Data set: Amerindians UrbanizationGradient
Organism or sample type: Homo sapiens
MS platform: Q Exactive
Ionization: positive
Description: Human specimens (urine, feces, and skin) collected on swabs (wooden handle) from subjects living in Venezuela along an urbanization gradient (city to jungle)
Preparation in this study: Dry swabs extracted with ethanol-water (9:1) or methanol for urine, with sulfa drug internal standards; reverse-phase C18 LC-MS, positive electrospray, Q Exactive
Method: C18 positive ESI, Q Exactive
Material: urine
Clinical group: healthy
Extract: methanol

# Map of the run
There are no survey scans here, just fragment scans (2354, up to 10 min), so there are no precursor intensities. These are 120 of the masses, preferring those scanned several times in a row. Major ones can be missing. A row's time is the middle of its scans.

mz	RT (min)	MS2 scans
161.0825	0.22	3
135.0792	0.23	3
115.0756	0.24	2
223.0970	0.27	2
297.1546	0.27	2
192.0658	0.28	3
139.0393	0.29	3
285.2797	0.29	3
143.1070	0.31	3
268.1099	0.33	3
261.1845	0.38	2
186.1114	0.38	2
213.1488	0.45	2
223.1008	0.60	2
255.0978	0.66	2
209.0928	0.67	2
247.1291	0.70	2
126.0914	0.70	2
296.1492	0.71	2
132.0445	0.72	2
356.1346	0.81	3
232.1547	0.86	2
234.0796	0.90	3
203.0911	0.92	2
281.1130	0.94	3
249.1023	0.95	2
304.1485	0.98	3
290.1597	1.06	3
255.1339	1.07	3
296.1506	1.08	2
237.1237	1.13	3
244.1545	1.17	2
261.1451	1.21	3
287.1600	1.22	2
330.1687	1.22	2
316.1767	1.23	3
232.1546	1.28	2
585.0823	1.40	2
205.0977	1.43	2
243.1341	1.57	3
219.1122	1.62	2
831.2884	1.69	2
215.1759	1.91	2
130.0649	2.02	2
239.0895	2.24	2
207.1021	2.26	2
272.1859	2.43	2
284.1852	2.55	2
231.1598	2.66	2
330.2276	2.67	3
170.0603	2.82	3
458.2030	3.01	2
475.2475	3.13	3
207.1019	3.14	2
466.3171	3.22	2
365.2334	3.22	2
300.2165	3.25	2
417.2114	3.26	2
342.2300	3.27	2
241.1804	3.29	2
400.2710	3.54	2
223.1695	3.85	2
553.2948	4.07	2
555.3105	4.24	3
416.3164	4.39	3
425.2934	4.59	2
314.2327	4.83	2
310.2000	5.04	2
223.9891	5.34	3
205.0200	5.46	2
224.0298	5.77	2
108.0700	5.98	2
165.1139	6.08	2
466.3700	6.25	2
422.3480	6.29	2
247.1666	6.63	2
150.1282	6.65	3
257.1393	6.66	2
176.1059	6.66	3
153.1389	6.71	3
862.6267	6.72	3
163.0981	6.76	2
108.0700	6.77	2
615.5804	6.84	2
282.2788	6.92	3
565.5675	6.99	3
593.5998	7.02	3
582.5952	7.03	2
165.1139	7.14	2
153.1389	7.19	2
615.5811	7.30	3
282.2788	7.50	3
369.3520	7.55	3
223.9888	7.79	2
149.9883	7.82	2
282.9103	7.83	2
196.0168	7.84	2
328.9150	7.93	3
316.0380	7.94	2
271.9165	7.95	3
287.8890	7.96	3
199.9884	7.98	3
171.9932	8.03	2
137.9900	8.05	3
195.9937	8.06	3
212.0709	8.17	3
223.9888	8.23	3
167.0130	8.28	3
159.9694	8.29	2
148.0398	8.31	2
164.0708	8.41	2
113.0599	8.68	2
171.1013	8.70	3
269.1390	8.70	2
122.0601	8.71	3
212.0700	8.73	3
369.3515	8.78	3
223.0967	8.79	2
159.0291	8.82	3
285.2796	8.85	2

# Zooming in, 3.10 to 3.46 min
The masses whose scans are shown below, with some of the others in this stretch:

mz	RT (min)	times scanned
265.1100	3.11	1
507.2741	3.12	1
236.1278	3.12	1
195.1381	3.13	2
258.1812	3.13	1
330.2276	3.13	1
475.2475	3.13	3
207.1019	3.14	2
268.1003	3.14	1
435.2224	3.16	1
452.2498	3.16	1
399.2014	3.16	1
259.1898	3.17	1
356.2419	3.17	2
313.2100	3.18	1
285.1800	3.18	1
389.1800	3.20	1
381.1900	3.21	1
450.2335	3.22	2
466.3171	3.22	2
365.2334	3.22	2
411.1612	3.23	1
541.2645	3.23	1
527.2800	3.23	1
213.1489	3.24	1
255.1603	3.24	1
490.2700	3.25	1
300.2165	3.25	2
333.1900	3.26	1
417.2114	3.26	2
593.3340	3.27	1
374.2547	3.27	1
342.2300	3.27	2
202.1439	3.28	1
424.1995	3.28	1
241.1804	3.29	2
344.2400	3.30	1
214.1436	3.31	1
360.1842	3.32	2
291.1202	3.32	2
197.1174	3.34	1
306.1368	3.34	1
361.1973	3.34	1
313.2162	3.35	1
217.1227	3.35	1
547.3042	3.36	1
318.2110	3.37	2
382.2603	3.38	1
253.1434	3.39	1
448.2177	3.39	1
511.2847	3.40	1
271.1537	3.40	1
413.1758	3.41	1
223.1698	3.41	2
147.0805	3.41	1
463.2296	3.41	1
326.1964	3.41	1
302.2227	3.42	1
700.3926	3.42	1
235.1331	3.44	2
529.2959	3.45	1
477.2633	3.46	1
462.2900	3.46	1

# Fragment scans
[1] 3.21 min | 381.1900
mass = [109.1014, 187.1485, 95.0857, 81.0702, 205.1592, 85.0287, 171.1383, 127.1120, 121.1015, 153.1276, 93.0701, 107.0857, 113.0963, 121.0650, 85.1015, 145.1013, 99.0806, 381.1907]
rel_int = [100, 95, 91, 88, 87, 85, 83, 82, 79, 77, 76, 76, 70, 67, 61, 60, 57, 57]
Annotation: Tentative composition C20H29O7+. This scan alone may not settle the call.
Peaks:
- 81.0702 C6H9+
- 85.0287 C4H5O2+
- 85.1015 C6H13+
- 93.0701 C7H9+
- 95.0857 C7H11+
- 99.0806 C6H11O+
- 107.0857 C8H11+
- 109.1014 C8H13+
- 113.0963 C7H13O+
- 121.0650 C8H9O+
- 121.1015 C9H13+
- 127.1120 C8H15O+
- 145.1013 C11H13+
- 153.1276 C10H17O+
- 171.1383 C10H19O2+
- 187.1485 C14H19+
- 205.1592 C14H21O+
- 381.1907 C20H29O7+ (precursor)

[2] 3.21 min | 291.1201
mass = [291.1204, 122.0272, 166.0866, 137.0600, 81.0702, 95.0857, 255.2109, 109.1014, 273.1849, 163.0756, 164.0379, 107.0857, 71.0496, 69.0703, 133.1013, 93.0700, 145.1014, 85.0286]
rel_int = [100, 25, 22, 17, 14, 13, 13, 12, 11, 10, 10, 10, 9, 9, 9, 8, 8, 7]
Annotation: Ion formula C14H20NaO5+; adduct and structure open. This ion alone may not settle the call.
Peaks:
- 69.0703 C5H9+
- 71.0496 C4H7O+
- 81.0702 C6H9+
- 85.0286 C4H5O2+
- 93.0700 C7H9+
- 95.0857 C7H11+
- 107.0857 C8H11+
- 109.1014 C8H13+
- 133.1013 C10H13+
- 137.0600 C8H9O2+
- 145.1014 C11H13+
- 163.0756 C10H11O2+
- 291.1204 C14H20NaO5+ (precursor)

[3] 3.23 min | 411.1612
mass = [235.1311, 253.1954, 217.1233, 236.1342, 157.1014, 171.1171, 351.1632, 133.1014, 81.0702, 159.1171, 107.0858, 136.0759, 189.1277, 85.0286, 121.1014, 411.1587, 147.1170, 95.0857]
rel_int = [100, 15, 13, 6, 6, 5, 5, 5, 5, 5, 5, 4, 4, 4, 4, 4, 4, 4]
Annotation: Likely formula C18H28O9 ([M+Na]+, ion C18H28NaO9+).
Peaks:
- 81.0702 C6H9+
- 85.0286 C4H5O2+
- 107.0858 C8H11+
- 121.1014 C9H13+
- 133.1014 C10H13+
- 157.1014 C12H13+
- 159.1171 C12H15+
- 171.1171 C13H15+
- 189.1277 C13H17O+
- 217.1233 C14H17O2+
- 235.1311 C12H20NaO3+
- 411.1587 C18H28NaO9+ (precursor)

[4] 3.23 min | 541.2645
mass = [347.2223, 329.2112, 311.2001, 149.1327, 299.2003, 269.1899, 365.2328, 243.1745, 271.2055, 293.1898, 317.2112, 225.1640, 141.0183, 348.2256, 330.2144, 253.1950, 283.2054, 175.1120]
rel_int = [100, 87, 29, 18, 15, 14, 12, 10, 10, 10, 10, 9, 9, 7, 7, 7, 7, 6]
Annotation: [M+H]+ of C27H40O11; a weak lead is CC12CCC(OC3OC(C(=O)O)C(O)C(O)C3O)CC1CCC1C2C(=O)CC2(C)C1CCC2(O)C(=O)CO or something close to it.
Ranked candidates for C27H40O11 [M+H]+:
- 33% CC12CCC(OC3OC(C(=O)O)C(O)C(O)C3O)CC1CCC1C2C(=O)CC2(C)C1CCC2(O)C(=O)CO
- 23% CC12CCC(O)CC1CCC1C2C(=O)CC2(C)C1CCC2(O)C(=O)COC1OC(C(=O)O)C(O)C(O)C1O
- 44% none of these
Peaks:
- 141.0183 C6H5O4+
- 149.1327 C11H17+
- 175.1120 C12H15O+
- 225.1640 C17H21+
- 243.1745 C17H23O+
- 253.1950 C19H25+
- 269.1899 C19H25O+
- 271.2055 C19H27O+
- 283.2054 C20H27O+
- 293.1898 C21H25O+
- 299.2003 C20H27O2+
- 311.2001 C21H27O2+
- 317.2112 C20H29O3+
- 329.2112 C21H29O3+
- 347.2223 C21H31O4+
- 365.2328 C21H33O5+

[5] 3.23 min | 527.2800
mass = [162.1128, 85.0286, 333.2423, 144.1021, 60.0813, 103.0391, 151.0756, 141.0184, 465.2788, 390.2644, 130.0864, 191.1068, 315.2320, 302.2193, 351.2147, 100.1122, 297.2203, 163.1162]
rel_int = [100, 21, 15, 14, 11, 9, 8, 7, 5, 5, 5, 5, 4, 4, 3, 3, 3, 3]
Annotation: Low-mass fragments fit 103.0391 C4H7O3+, 85.0286 C4H5O2+, 60.0813 C3H10N+. Possible markers: 85.0286 (the acylcarnitine marker). Formula candidates: C26H43N2O7S+ 0.11. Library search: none.

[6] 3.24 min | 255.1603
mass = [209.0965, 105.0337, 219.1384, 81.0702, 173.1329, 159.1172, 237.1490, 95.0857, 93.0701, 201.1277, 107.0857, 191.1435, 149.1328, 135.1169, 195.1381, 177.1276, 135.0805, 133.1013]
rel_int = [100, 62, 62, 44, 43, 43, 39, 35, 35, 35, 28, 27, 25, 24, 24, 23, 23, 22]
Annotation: Ion formula C14H23O4+; adduct and structure open.
Peaks:
- 81.0702 C6H9+
- 93.0701 C7H9+
- 95.0857 C7H11+
- 105.0337 C7H5O+
- 107.0857 C8H11+
- 133.1013 C10H13+
- 135.0805 C9H11O+
- 135.1169 C10H15+
- 149.1328 C11H17+
- 159.1172 C12H15+
- 173.1329 C13H17+
- 177.1276 C12H17O+
- 191.1435 C13H19O+
- 195.1381 C12H19O2+
- 201.1277 C14H17O+
- 219.1384 C14H19O2+
- 237.1490 C14H21O3+

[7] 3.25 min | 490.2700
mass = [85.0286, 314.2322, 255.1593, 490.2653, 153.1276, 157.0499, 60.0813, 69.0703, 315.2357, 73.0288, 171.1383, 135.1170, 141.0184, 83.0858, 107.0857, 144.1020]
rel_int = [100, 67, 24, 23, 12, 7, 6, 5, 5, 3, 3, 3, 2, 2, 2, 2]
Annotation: Low-mass fragments fit 85.0286 C4H5O2+, 69.0703 C5H9+, 60.0813 C3H10N+. Possible markers: 85.0286 (the acylcarnitine marker). Formula candidates: C20H46NO8P2+ 0.39. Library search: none.

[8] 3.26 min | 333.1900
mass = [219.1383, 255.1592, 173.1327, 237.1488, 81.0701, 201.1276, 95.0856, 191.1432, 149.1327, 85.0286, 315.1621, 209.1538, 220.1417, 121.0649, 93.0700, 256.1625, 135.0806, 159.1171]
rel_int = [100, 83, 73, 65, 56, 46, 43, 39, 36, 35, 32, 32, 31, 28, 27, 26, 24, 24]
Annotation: Low-mass fragments fit 173.1327 C13H17+, 159.1171 C12H15+, 149.1327 C11H17+, 95.0856 C7H11+, 93.0700 C7H9+, 85.0286 C4H5O2+, 81.0701 C6H9+. Formula candidates: C16H29O7+ 0.43. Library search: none.

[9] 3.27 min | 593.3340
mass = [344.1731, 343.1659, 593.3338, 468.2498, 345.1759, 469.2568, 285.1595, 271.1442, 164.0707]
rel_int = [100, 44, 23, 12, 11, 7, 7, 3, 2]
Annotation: Likely formula C33H44N4O6 ([M+H]+, ion C33H45N4O6+).
Ranked candidates for C33H44N4O6 [M+H]+:
- 16% CCC1=C(C)C(Cc2[nH]c(C=C3N=C(CC4NC(=O)C(C)C4CC)C(C)=C3CCC(=O)O)c(CCC(=O)O)c2C)NC1=O (in silico)
- 84% none of these
Peaks:
- 285.1595 C17H21N2O2+
- 343.1659 C19H23N2O4+
- 344.1731 C19H24N2O4+•
- 468.2498 C26H34N3O5+
- 469.2568 C28H37O6+
- 593.3338 C33H45N4O6+ (precursor)

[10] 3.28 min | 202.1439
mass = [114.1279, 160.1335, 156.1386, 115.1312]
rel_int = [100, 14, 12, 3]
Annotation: Likely N-Acetylaminooctanoic acid, CCCCCCC(NC(C)=O)C(=O)O (C10H19NO3, [M+H]+). Likely class: Carboxylic acids and derivatives.
Ranked candidates for C10H19NO3 [M+H]+:
- 73% N-Acetylaminooctanoic acid, CCCCCCC(NC(C)=O)C(=O)O
- 27% none of these
Peaks:
- 114.1279 C7H16N+
- 156.1386 C9H18NO+
- 160.1335 C8H18NO2+

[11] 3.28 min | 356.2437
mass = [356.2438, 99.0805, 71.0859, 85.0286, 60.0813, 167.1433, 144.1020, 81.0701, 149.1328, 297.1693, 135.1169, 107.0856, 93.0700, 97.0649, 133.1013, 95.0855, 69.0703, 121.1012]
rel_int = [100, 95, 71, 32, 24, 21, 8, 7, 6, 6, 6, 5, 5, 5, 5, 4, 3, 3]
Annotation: A weak lead: CAR 12:2;O, C19H33NO5, [M+H]+.
Peaks:
- 60.0813 C3H10N+
- 71.0859 C5H11+
- 81.0701 C6H9+
- 85.0286 C4H5O2+
- 93.0700 C7H9+
- 95.0855 C7H11+
- 97.0649 C6H9O+
- 99.0805 C6H11O+
- 107.0856 C8H11+
- 133.1013 C10H13+
- 135.1169 C10H15+
- 144.1020 C7H14NO2+
- 149.1328 C11H17+
- 167.1433 C11H19O+
- 297.1693 C16H25O5+
- 356.2438 C19H34NO5+ (precursor)

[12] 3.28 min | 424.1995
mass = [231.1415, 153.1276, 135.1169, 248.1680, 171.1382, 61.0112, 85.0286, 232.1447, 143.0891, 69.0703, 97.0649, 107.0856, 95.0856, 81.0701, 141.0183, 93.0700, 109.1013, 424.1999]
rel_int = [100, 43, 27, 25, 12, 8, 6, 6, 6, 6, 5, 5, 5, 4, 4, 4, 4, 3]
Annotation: Mass differences fit C6H8O6 to 248.1680. Low-mass fragments fit 135.1169 C10H15+, 85.0286 C4H5O2+, 69.0703 C5H9+. Formula candidates: C18H34NO8S+ 0.37. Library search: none.

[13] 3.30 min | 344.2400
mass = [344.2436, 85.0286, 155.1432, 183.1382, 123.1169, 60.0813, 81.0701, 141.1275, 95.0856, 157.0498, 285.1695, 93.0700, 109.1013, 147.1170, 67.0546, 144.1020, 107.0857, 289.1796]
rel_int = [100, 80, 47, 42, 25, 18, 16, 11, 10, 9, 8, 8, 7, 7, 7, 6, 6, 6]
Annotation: Low-mass fragments fit 147.1170 C11H15+, 123.1169 C9H15+, 109.1013 C8H13+, 107.0857 C8H11+, 95.0856 C7H11+, 93.0700 C7H9+, 85.0286 C4H5O2+, 81.0701 C6H9+, 67.0546 C5H7+, 60.0813 C3H10N+. Possible markers: 85.0286 (the acylcarnitine marker). No formula scored well. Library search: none.

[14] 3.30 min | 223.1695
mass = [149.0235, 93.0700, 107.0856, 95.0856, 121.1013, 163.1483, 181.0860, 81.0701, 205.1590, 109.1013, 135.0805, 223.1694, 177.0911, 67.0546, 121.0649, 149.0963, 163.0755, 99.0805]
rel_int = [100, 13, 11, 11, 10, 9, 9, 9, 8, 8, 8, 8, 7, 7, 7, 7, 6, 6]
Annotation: Ion formula C14H23O2+; adduct and structure open. Much of the strong signal is not assigned to this ion.

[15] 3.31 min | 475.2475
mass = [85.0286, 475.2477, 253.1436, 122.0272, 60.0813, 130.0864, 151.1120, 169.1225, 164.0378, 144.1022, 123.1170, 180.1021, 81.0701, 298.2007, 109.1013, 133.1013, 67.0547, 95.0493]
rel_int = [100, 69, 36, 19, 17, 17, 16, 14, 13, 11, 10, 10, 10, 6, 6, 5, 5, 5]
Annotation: Likely formula C22H38N2O7S ([M+H]+, ion C22H39N2O7S+).
Ranked candidates for C22H38N2O7S [M+H]+:
- 15% CCCCCC=CC(CC(=O)OC(CC(=O)[O-])C[N+](C)(C)C)SCC(NC(C)=O)C(=O)O (in silico)
- 85% none of these
Peaks:
- 60.0813 C3H10N+
- 67.0547 C5H7+
- 81.0701 C6H9+
- 85.0286 C4H5O2+
- 95.0493 C6H7O+
- 109.1013 C8H13+
- 122.0272 C3H8NO2S+
- 123.1170 C9H15+
- 130.0864 C6H12NO2+
- 133.1013 C10H13+
- 144.1022 C7H14NO2+
- 151.1120 C10H15O+
- 164.0378 C5H10NO3S+
- 169.1225 C10H17O2+
- 180.1021 C10H14NO2+
- 253.1436 C14H21O4+
- 298.2007 C16H28NO4+
- 475.2477 C22H39N2O7S+ (precursor)

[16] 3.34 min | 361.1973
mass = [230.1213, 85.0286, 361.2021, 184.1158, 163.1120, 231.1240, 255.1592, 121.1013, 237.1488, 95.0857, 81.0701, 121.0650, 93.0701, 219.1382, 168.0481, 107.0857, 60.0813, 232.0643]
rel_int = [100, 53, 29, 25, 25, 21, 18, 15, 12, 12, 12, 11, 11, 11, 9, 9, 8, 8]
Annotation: Tentative composition C19H30NaO5+. This ion alone may not settle the call.
Peaks:
- 81.0701 C6H9+
- 85.0286 C4H5O2+
- 93.0701 C7H9+
- 95.0857 C7H11+
- 107.0857 C8H11+
- 121.0650 C8H9O+
- 121.1013 C9H13+
- 163.1120 C11H15O+
- 219.1382 C14H19O2+
- 237.1488 C14H21O3+
- 255.1592 C14H23O4+
- 361.2021 C19H30NaO5+ (precursor)

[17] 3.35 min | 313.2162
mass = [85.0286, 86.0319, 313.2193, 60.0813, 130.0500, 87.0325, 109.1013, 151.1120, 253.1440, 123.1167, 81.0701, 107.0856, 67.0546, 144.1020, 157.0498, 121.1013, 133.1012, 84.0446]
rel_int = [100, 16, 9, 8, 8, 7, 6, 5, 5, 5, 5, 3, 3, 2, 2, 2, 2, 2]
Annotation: Tentative composition C21H29O2+. This ion alone may not settle the call.
Peaks:
- 81.0701 C6H9+
- 85.0286 C4H5O2+
- 109.1013 C8H13+
- 123.1167 C9H15+
- 151.1120 C10H15O+
- 313.2193 C21H29O2+ (precursor)

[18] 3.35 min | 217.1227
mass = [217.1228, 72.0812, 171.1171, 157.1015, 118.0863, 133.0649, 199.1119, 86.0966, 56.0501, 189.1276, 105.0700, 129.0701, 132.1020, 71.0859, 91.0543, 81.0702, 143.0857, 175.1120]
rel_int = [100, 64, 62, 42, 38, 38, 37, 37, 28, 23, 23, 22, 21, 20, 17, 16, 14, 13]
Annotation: Mass differences fit H2O to 199.1119, CO to 189.1276, CH2O2 to 171.1171, C2H4O2 to 157.1015. Low-mass fragments fit 171.1171 C13H15+, 157.1015 C12H13+, 143.0857 C11H11+, 129.0701 C10H9+, 105.0700 C8H9+, 91.0543 C7H7+, 86.0966 C5H12N+, 81.0702 C6H9+, 72.0812 C4H10N+, 71.0859 C5H11+, 56.0501 C3H6N+. Possible markers: 91.0543 (benzyl or tropylium), 86.0966 (leucine or isoleucine immonium). No formula scored well. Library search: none.

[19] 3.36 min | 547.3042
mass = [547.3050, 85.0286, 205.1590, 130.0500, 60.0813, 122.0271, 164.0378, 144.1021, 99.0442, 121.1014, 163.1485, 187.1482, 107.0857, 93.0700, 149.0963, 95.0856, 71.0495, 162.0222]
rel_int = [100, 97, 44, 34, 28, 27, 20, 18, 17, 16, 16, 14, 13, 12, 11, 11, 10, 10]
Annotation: Low-mass fragments fit 163.1485 C12H19+, 130.0500 C5H8NO3+, 121.1014 C9H13+, 107.0857 C8H11+, 95.0856 C7H11+, 93.0700 C7H9+, 85.0286 C4H5O2+, 71.0495 C4H7O+, 60.0813 C3H10N+. Possible markers: 85.0286 (the acylcarnitine marker). Formula candidates: C26H47N2O8S+ 0.12. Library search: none.

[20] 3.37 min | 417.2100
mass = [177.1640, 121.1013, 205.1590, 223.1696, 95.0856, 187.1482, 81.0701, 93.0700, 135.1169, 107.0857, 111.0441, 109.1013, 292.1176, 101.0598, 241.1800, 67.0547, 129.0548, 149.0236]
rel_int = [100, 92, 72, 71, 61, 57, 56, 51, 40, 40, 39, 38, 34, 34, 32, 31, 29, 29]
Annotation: Tentative composition C20H33O9+.
Peaks:
- 67.0547 C5H7+
- 81.0701 C6H9+
- 93.0700 C7H9+
- 95.0856 C7H11+
- 101.0598 C5H9O2+
- 107.0857 C8H11+
- 109.1013 C8H13+
- 111.0441 C6H7O2+
- 121.1013 C9H13+
- 129.0548 C6H9O3+
- 135.1169 C10H15+
- 149.0236 C8H5O3+
- 177.1640 C13H21+
- 187.1482 C14H19+
- 205.1590 C14H21O+
- 223.1696 C14H23O2+
- 241.1800 C14H25O3+

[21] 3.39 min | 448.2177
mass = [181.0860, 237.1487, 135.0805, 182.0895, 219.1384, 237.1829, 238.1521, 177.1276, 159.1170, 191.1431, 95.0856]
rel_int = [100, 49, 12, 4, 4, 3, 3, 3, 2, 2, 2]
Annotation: Tentative composition C20H34NO10+.
Peaks:
- 135.0805 C9H11O+
- 181.0860 C10H13O3+
- 237.1487 C14H21O3+

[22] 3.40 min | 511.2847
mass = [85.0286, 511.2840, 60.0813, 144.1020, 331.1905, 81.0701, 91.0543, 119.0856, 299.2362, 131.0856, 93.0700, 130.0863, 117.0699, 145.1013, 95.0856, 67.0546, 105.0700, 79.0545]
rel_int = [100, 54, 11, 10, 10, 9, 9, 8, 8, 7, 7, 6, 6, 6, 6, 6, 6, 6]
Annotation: Low-mass fragments fit 145.1013 C11H13+, 131.0856 C10H11+, 119.0856 C9H11+, 117.0699 C9H9+, 105.0700 C8H9+, 95.0856 C7H11+, 93.0700 C7H9+, 91.0543 C7H7+, 85.0286 C4H5O2+, 81.0701 C6H9+, 79.0545 C6H7+, 67.0546 C5H7+, 60.0813 C3H10N+. Possible markers: 85.0286 (the acylcarnitine marker). Formula candidates: C26H43N2O6S+ 0.23. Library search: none.

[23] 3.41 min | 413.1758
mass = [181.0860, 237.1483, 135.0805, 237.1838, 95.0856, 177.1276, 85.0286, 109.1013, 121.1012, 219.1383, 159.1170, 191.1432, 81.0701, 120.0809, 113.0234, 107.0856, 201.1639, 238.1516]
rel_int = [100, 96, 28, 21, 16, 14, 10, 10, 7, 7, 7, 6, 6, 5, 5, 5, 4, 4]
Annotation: Likely formula C18H30O9 ([M+Na]+, ion C18H30NaO9+). This ion alone may not settle the call.
Peaks:
- 81.0701 C6H9+
- 85.0286 C4H5O2+
- 95.0856 C7H11+
- 107.0856 C8H11+
- 109.1013 C8H13+
- 113.0234 C5H5O3+
- 121.1012 C9H13+
- 135.0805 C9H11O+
- 159.1170 C12H15+
- 177.1276 C12H17O+
- 181.0860 C10H13O3+
- 191.1432 C13H19O+
- 201.1639 C15H21+
- 219.1383 C14H19O2+
- 237.1483 C14H21O3+
- 237.1838 C13H26NaO2+

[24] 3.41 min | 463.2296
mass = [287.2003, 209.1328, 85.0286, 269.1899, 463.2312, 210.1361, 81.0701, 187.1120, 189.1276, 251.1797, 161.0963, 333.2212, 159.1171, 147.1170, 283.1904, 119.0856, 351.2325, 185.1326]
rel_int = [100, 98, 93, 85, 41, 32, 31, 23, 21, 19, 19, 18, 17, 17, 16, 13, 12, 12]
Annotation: Likely formula C25H34O8 ([M+H]+, ion C25H35O8+).
Ranked candidates for C25H34O8 [M+H]+:
- 7% 6-dehydrotestosterone 17-glucosiduronic acid, CC12CCC(=O)C=C1C=CC1C2CCC2(C)C(OC3OC(C(=O)O)C(O)C(O)C3O)CCC12
- 5% CC12CCC3C(CC=C4C=C(OC5OC(C(=O)O)C(O)C(O)C5O)CCC43C)C1CCC2=O
- 88% none of these
Peaks:
- 81.0701 C6H9+
- 85.0286 C4H5O2+
- 119.0856 C9H11+
- 147.1170 C11H15+
- 159.1171 C12H15+
- 161.0963 C11H13O+
- 185.1326 C14H17+
- 187.1120 C13H15O+
- 189.1276 C13H17O+
- 209.1328 C16H17+
- 251.1797 C19H23+
- 269.1899 C19H25O+
- 283.1904 C16H27O4+
- 287.2003 C19H27O2+
- 333.2212 C24H29O+
- 351.2325 C24H31O2+
- 463.2312 C25H35O8+ (precursor)

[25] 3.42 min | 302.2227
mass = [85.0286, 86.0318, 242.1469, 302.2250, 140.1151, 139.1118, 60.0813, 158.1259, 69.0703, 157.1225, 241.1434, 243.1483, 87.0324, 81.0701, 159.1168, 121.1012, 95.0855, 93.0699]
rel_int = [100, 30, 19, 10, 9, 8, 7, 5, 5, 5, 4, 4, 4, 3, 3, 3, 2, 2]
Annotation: Low-mass fragments fit 85.0286 C4H5O2+, 69.0703 C5H9+, 60.0813 C3H10N+. Possible markers: 85.0286 (the acylcarnitine marker). No formula scored well. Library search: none.

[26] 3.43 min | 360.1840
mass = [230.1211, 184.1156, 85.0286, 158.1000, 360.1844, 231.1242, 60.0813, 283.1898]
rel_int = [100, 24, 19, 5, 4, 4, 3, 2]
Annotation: Tentative composition C17H30NO5S+. This scan alone may not settle the call.
Peaks:
- 85.0286 C4H5O2+
- 158.1000 C8H16NS+
- 184.1156 C10H18NS+
- 230.1211 C11H20NO2S+
- 360.1844 C17H30NO5S+ (precursor)

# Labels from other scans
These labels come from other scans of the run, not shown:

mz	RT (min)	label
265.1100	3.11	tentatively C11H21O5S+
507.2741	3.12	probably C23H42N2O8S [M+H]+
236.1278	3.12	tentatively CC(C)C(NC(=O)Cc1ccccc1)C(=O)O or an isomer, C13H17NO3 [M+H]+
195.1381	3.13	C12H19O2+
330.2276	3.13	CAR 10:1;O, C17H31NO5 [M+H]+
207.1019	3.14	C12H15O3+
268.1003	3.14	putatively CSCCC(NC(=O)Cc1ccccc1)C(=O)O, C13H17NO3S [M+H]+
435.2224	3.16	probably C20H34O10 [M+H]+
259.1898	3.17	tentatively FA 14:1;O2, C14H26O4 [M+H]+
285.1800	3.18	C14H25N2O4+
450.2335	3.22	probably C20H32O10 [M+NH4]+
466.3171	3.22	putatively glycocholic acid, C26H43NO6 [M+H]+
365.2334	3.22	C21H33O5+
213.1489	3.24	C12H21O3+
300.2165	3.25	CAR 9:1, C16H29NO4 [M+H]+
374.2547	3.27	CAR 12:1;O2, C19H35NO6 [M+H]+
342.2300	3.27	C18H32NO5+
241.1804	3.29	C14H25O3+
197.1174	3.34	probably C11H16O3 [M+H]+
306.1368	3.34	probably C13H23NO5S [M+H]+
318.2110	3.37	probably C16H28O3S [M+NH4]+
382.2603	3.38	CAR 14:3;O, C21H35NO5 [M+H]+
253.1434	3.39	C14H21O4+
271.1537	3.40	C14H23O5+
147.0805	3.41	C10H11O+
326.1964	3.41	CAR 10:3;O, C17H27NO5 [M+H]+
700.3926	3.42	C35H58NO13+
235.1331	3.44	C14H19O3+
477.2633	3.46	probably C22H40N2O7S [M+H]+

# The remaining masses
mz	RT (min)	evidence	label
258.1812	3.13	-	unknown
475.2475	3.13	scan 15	probably C22H38N2O7S [M+H]+
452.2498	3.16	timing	probably [M+NH4]+ of the molecule that gives 435.2224 (C20H34O10)
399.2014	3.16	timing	probably [M+H-2H2O]+ of the molecule that gives 435.2224 (C20H34O10)
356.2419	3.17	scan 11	tentatively CAR 12:2;O, C19H33NO5 [M+H]+
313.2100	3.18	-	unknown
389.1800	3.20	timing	probably [M+H]+ of the molecule that gives 411.1612 (C18H28O9)
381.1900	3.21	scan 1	tentatively C20H29O7+
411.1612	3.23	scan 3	probably C18H28O9 [M+Na]+
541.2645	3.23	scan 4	tentatively CC12CCC(OC3OC(C(=O)O)C(O)C(O)C3O)CC1CCC1C2C(=O)CC2(C)C1CCC2(O)C(=O)CO or an isomer, C27H40O11 [M+H]+
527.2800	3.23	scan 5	unknown
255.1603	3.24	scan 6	C14H23O4+
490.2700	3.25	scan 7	unknown
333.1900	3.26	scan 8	unknown
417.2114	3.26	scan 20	tentatively C20H33O9+
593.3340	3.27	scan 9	probably C33H44N4O6 [M+H]+
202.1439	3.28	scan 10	likely N-Acetylaminooctanoic acid, C10H19NO3 [M+H]+
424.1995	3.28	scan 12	unknown
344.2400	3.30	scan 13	unknown
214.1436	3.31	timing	probably [M+NH4]+ of the molecule that gives 197.1174 (C11H16O3)
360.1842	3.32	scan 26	tentatively C17H30NO5S+
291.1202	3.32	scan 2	probably C14H20NaO5+
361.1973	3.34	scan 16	tentatively C19H30NaO5+
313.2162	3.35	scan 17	tentatively C21H29O2+
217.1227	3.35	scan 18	unknown
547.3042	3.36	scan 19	unknown
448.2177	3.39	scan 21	tentatively C20H34NO10+
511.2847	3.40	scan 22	unknown
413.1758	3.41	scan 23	probably C18H30O9 [M+Na]+
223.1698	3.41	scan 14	probably C14H23O2+ (the spectrum may be mixed)
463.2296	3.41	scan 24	probably C25H34O8 [M+H]+
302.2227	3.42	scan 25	unknown
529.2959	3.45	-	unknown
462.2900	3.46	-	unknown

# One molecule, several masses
- At 3.16 min, 3 masses probably come from one molecule, C20H34O10: 435.2224 [M+H]+, 452.2498 [M+NH4]+ and 399.2014 [M+H-2H2O]+.
- At 3.23 min, 2 masses probably come from one molecule, C18H28O9: 411.1612 [M+Na]+ and 389.1800 [M+H]+.
- At 3.34 min, 2 masses probably come from one molecule, C11H16O3: 197.1174 [M+H]+ and 214.1436 [M+NH4]+.